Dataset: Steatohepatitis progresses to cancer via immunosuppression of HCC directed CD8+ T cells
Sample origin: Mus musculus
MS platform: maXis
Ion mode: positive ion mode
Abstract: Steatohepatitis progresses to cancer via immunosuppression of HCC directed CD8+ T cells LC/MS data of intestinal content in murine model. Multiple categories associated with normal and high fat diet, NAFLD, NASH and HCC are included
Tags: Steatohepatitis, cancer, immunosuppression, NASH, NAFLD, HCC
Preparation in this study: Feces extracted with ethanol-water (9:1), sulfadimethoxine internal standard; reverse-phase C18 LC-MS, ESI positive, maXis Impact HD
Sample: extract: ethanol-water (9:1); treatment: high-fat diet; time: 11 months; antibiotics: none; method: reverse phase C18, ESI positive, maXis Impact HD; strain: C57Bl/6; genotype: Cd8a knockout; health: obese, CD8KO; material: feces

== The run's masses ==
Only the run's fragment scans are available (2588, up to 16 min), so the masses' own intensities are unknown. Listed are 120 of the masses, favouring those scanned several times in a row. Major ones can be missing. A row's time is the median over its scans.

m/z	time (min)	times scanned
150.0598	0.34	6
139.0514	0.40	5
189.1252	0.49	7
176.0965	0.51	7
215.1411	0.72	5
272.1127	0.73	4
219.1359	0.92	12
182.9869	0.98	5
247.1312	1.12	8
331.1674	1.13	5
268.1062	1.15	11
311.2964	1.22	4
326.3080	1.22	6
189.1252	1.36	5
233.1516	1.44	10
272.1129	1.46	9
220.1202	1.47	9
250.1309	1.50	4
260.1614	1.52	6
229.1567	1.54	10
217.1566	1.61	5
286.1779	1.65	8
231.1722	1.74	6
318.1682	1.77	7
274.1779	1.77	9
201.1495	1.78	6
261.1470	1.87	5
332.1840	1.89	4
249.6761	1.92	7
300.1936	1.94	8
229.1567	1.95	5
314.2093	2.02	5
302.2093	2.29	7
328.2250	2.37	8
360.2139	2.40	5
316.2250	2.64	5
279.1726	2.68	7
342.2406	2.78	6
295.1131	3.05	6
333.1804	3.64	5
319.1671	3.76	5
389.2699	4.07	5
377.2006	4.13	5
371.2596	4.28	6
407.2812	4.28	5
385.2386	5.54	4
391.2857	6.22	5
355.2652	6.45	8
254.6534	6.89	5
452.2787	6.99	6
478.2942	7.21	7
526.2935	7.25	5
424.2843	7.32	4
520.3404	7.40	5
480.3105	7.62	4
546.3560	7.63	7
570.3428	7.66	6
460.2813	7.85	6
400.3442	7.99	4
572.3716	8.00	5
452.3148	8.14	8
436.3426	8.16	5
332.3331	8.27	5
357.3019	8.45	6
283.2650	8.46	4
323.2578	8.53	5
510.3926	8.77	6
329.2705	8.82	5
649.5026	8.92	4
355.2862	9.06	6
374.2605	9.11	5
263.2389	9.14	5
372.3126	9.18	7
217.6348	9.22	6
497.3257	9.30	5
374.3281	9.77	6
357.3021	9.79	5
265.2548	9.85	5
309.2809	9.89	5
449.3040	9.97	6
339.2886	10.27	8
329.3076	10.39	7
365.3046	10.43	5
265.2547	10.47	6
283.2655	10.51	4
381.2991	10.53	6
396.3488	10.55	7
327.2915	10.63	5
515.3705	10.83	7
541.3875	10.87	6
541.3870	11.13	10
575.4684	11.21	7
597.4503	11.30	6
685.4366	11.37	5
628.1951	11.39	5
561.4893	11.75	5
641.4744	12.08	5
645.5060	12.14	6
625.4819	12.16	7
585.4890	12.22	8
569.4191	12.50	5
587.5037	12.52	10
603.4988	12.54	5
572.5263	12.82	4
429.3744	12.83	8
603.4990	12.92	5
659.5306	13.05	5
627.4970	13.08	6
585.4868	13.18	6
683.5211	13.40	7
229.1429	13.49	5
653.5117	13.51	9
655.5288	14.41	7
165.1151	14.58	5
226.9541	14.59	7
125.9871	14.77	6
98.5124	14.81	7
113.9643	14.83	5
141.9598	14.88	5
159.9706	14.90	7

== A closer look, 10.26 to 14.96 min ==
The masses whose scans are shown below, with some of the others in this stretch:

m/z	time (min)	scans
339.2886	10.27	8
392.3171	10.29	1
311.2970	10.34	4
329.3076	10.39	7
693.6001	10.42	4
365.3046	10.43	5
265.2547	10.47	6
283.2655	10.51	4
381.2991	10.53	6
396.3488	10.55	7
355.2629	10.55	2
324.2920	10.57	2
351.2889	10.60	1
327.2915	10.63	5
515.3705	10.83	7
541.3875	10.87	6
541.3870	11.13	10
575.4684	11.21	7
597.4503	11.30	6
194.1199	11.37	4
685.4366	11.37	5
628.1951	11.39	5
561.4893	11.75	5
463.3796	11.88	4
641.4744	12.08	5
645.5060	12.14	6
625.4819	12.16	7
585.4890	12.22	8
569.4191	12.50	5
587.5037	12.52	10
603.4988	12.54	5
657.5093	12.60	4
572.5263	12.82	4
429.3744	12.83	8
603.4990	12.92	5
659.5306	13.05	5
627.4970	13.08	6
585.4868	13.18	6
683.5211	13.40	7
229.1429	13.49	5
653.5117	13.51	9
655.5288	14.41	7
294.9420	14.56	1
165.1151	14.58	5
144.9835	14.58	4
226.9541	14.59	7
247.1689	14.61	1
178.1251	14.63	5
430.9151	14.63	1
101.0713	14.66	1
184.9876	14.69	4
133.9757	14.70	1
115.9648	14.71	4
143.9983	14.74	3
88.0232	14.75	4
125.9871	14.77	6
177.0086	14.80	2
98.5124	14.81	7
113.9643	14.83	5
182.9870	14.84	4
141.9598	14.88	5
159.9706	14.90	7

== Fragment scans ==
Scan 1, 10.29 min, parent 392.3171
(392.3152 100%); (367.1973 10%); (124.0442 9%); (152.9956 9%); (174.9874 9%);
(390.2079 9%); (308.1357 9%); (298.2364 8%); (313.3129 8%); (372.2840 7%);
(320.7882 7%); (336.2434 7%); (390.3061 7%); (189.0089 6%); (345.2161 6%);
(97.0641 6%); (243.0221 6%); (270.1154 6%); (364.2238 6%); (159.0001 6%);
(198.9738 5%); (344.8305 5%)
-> Composition C22H43NNaO3+; not identified further. Another ion of the same compound would help confirm this.

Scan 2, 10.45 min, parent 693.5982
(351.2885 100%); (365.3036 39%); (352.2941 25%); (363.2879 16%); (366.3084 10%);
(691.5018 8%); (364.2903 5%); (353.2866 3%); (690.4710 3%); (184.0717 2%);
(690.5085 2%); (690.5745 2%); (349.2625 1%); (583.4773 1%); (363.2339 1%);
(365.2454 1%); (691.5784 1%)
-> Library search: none. Ranked ion formulas (unconfirmed): C43H82O4P+ 0.09.

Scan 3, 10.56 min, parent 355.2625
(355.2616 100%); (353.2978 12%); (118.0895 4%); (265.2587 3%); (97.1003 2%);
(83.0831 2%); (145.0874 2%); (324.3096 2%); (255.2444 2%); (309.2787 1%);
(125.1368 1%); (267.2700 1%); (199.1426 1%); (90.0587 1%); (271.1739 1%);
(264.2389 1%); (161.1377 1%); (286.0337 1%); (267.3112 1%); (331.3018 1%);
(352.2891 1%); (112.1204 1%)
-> Ion formula probably C22H36NaO2+. Another ion of the same compound would help confirm this.

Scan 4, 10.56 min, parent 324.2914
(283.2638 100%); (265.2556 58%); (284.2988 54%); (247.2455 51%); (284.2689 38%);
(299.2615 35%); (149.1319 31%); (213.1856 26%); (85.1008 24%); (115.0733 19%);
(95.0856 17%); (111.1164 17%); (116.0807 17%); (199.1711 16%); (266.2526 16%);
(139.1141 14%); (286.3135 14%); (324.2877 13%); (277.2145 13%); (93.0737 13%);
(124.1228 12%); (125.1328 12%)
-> Ion formula probably C20H38NO2+. (p = 0.80).
Peaks:
  85.1008: C6H13+
  95.0856: C7H11+
  111.1164: C8H15+
  125.1328: C9H17+
  139.1141: C9H15O+
  149.1319: C11H17+
  199.1711: C12H23O2+
  213.1856: C13H25O2+
  247.2455: C18H31+ (C2H7NO2 lost)
  265.2556: C18H33O+ (C2H5NO lost)
  283.2638: C18H35O2+ (C2H3N lost)
  324.2877: precursor

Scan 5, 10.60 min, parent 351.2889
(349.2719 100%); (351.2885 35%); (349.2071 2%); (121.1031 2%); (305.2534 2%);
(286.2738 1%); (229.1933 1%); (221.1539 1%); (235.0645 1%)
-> Ion formula probably C22H39O3+. Another ion of the same compound would help confirm this.

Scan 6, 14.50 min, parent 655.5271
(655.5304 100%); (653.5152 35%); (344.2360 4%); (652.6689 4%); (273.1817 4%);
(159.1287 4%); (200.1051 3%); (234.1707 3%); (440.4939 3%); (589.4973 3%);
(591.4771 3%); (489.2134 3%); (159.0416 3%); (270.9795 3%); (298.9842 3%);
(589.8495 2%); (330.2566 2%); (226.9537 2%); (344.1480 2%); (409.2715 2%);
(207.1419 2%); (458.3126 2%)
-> Ion formula probably C40H72NaO5+. This scan alone may not settle the call.

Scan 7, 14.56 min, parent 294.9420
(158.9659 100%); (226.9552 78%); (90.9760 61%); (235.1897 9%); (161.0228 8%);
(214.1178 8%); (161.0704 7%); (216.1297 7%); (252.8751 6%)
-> Likely salt cluster ion. (p = 0.97)

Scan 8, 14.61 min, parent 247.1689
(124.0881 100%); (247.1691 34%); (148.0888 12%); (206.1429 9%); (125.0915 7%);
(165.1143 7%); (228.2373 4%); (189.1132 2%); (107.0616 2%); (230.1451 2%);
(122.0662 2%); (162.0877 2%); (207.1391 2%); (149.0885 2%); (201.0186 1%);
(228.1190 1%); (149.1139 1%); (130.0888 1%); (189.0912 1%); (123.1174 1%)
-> Ion formula probably C12H19N6+. This scan alone may not settle the call. (p = 0.87).
Peaks:
  124.0881: C6H10N3+
  148.0888: C8H10N3+ (C4H9N3 lost)
  165.1143: C8H13N4+ (C4H6N2 lost)
  206.1429: C10H16N5+ (C2H3N lost)
  247.1691: precursor

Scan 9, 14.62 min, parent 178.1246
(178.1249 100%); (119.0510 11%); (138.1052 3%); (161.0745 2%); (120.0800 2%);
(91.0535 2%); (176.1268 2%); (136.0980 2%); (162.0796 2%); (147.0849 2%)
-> Composition C11H16NO+; not identified further. This scan alone may not settle the call. (p = 0.94).
Peaks:
  91.0535: C7H7+ (C4H9NO lost)
  119.0510: C8H7O+ (C3H9N lost)
  120.0800: C8H10N+ (C3H6O lost)
  178.1249: precursor
Ranked candidates:
  0.16 (2-formylphenyl)methyl-trimethylazanium, C[N+](C)(C)Cc1ccccc1C=O as [M]+
  0.12 trimethyl-(4-methylbenzoyl)azanium, Cc1ccc(C(=O)[N+](C)(C)C)cc1 as [M]+
  0.03 3-methyl-N-propylbenzamide, CCCNC(=O)c1cccc(C)c1 as [M+H]+
  0.69 other

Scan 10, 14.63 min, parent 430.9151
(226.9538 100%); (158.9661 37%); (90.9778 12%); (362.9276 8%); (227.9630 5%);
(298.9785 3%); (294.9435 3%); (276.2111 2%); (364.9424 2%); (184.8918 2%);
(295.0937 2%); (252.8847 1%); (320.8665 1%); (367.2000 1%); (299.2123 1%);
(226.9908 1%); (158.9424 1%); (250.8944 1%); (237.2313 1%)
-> Likely salt cluster ion. (p = 0.80)

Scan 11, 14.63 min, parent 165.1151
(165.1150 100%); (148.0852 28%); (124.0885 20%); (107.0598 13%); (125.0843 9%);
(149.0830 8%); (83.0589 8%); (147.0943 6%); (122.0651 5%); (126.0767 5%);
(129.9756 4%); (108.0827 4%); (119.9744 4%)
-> Composition C8H13N4+; not identified further. (p = 1.00).
Peaks:
  83.0589: C4H7N2+ (C4H6N2 lost)
  107.0598: C6H7N2+ (C2H6N2 lost)
  108.0827: C7H10N+ (CH3N3 lost)
  124.0885: C6H10N3+ (C2H3N lost)
  125.0843: C5H9N4+ (C3H4 lost)
  149.0830: C7H9N4+ (CH4 lost)
  165.1150: precursor

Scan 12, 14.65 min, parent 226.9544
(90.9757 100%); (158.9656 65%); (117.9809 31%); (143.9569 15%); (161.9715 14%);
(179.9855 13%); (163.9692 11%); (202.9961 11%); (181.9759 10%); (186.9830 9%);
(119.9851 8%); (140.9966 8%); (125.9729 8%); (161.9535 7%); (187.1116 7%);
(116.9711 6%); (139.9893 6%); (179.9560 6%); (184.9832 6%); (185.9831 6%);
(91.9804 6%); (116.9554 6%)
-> Likely salt cluster ion. This scan alone may not settle the call. (p = 0.77)

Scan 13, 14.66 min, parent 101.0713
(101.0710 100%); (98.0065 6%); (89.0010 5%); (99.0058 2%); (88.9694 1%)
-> Composition C4H9N2O+; not identified further. This scan alone may not settle the call.

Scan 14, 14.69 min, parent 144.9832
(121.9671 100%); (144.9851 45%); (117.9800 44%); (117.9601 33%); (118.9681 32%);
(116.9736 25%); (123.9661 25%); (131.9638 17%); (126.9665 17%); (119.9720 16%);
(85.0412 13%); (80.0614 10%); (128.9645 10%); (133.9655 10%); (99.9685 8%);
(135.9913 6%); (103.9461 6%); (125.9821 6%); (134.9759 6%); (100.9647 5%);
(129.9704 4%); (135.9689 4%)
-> Likely inorganic or metal-containing ion. This scan alone may not settle the call. (p = 0.78)

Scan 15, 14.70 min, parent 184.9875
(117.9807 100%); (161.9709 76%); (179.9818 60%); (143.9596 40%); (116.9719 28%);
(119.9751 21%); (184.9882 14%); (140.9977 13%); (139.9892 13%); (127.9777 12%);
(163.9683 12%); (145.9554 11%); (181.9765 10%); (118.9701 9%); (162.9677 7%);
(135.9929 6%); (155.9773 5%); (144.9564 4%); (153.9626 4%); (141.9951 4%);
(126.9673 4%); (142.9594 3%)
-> Likely inorganic or metal-containing ion. (p = 0.80)

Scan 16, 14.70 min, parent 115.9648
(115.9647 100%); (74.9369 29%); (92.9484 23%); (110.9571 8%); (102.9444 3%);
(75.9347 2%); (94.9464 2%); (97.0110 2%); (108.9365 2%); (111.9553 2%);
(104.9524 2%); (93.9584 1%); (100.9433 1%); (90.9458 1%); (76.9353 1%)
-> Likely inorganic or metal-containing ion. (p = 0.80)

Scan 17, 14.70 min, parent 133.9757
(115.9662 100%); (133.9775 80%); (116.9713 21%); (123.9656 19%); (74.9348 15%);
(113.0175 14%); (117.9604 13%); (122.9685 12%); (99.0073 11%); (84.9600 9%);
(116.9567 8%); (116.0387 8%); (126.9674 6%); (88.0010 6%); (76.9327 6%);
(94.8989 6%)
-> Likely inorganic or metal-containing ion. (p = 0.80)

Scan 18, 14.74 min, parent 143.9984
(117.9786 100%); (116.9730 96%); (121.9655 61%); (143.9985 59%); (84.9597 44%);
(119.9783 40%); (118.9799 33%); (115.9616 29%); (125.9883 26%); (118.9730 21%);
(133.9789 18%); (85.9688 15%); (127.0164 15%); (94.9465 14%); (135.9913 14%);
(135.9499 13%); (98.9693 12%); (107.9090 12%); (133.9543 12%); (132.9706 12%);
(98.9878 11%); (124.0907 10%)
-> Likely inorganic or metal-containing ion. This scan alone may not settle the call. (p = 0.78)

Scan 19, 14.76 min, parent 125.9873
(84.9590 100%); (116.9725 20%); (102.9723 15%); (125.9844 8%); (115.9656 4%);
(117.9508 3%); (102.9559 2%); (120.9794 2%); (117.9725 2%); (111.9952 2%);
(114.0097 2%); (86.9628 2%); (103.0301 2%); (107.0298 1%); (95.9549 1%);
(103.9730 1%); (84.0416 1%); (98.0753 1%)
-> Likely inorganic or metal-containing ion. (p = 0.80)

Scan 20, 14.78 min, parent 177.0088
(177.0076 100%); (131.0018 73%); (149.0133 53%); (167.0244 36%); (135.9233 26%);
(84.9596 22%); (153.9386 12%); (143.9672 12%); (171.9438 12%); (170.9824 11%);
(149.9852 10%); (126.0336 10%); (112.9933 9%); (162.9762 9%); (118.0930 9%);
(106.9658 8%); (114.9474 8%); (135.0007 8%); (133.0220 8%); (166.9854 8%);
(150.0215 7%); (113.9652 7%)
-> Likely metal adduct ion. This scan alone may not settle the call. (p = 0.95)

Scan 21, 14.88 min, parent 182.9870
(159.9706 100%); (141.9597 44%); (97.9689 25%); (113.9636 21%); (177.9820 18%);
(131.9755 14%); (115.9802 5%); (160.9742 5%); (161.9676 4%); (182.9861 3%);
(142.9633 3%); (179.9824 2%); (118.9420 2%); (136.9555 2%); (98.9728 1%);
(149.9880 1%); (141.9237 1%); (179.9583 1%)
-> Likely inorganic or metal-containing ion. (p = 0.80)

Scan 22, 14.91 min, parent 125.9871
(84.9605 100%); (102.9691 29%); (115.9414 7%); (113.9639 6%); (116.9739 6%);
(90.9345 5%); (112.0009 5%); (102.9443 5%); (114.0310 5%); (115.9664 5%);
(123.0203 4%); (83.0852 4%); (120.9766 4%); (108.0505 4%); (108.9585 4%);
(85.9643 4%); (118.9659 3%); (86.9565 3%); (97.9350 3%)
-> Likely inorganic or metal-containing ion. (p = 0.80)

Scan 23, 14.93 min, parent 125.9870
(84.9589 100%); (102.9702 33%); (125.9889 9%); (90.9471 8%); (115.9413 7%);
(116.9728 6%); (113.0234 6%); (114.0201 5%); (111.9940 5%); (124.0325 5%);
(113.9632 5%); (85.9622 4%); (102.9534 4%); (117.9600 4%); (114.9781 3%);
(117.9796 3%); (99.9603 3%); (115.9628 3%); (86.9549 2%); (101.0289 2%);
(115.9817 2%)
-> Likely inorganic or metal-containing ion. This scan alone may not settle the call. (p = 0.76)

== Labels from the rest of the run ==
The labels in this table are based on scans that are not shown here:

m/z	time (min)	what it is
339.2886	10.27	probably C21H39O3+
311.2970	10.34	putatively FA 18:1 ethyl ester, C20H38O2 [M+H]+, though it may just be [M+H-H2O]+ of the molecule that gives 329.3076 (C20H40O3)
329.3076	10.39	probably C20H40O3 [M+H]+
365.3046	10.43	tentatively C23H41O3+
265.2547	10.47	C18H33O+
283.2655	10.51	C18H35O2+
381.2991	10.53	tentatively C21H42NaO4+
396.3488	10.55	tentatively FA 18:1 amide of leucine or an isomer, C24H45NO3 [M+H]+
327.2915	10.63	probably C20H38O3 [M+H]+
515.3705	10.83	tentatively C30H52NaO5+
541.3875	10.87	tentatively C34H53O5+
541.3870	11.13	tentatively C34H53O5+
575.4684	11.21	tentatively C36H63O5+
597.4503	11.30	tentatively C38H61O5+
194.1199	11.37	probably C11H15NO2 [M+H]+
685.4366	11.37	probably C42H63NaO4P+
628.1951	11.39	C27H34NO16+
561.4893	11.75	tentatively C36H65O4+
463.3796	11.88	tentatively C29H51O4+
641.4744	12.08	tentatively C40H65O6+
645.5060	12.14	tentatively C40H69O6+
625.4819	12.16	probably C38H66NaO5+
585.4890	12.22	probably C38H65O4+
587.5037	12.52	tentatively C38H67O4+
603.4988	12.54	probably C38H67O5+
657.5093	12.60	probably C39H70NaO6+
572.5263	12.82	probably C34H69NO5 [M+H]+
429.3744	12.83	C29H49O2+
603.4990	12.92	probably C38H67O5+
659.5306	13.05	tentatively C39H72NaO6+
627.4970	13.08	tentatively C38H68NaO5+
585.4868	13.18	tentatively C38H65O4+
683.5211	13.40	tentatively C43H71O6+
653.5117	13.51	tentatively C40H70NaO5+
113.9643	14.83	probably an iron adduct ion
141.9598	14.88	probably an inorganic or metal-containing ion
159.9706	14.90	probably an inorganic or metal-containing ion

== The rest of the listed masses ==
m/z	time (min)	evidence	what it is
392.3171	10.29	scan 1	probably C22H43NNaO3+
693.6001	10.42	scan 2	not assigned
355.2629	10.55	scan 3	tentatively C22H36NaO2+
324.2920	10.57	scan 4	tentatively C20H38NO2+
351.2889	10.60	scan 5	tentatively C22H39O3+
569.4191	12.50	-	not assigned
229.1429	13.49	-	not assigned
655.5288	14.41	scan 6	tentatively C40H72NaO5+
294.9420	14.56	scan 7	probably a salt cluster ion
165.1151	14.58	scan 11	C8H13N4+
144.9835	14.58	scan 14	probably an inorganic or metal-containing ion
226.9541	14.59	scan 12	probably a salt cluster ion
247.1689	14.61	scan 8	tentatively C12H19N6+
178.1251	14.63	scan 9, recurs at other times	probably C11H16NO+ (perhaps background, or a peak's tail)
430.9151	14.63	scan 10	probably a salt cluster ion
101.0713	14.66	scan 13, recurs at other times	probably C4H9N2O+ (perhaps background, or a peak's tail)
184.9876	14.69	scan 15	probably an inorganic or metal-containing ion
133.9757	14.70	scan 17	probably an inorganic or metal-containing ion
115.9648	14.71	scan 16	probably an inorganic or metal-containing ion
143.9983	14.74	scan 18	probably an inorganic or metal-containing ion
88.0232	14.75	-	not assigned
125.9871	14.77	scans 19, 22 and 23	probably an inorganic or metal-containing ion
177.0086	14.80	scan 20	probably a metal adduct ion
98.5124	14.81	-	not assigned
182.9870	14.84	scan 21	probably an inorganic or metal-containing ion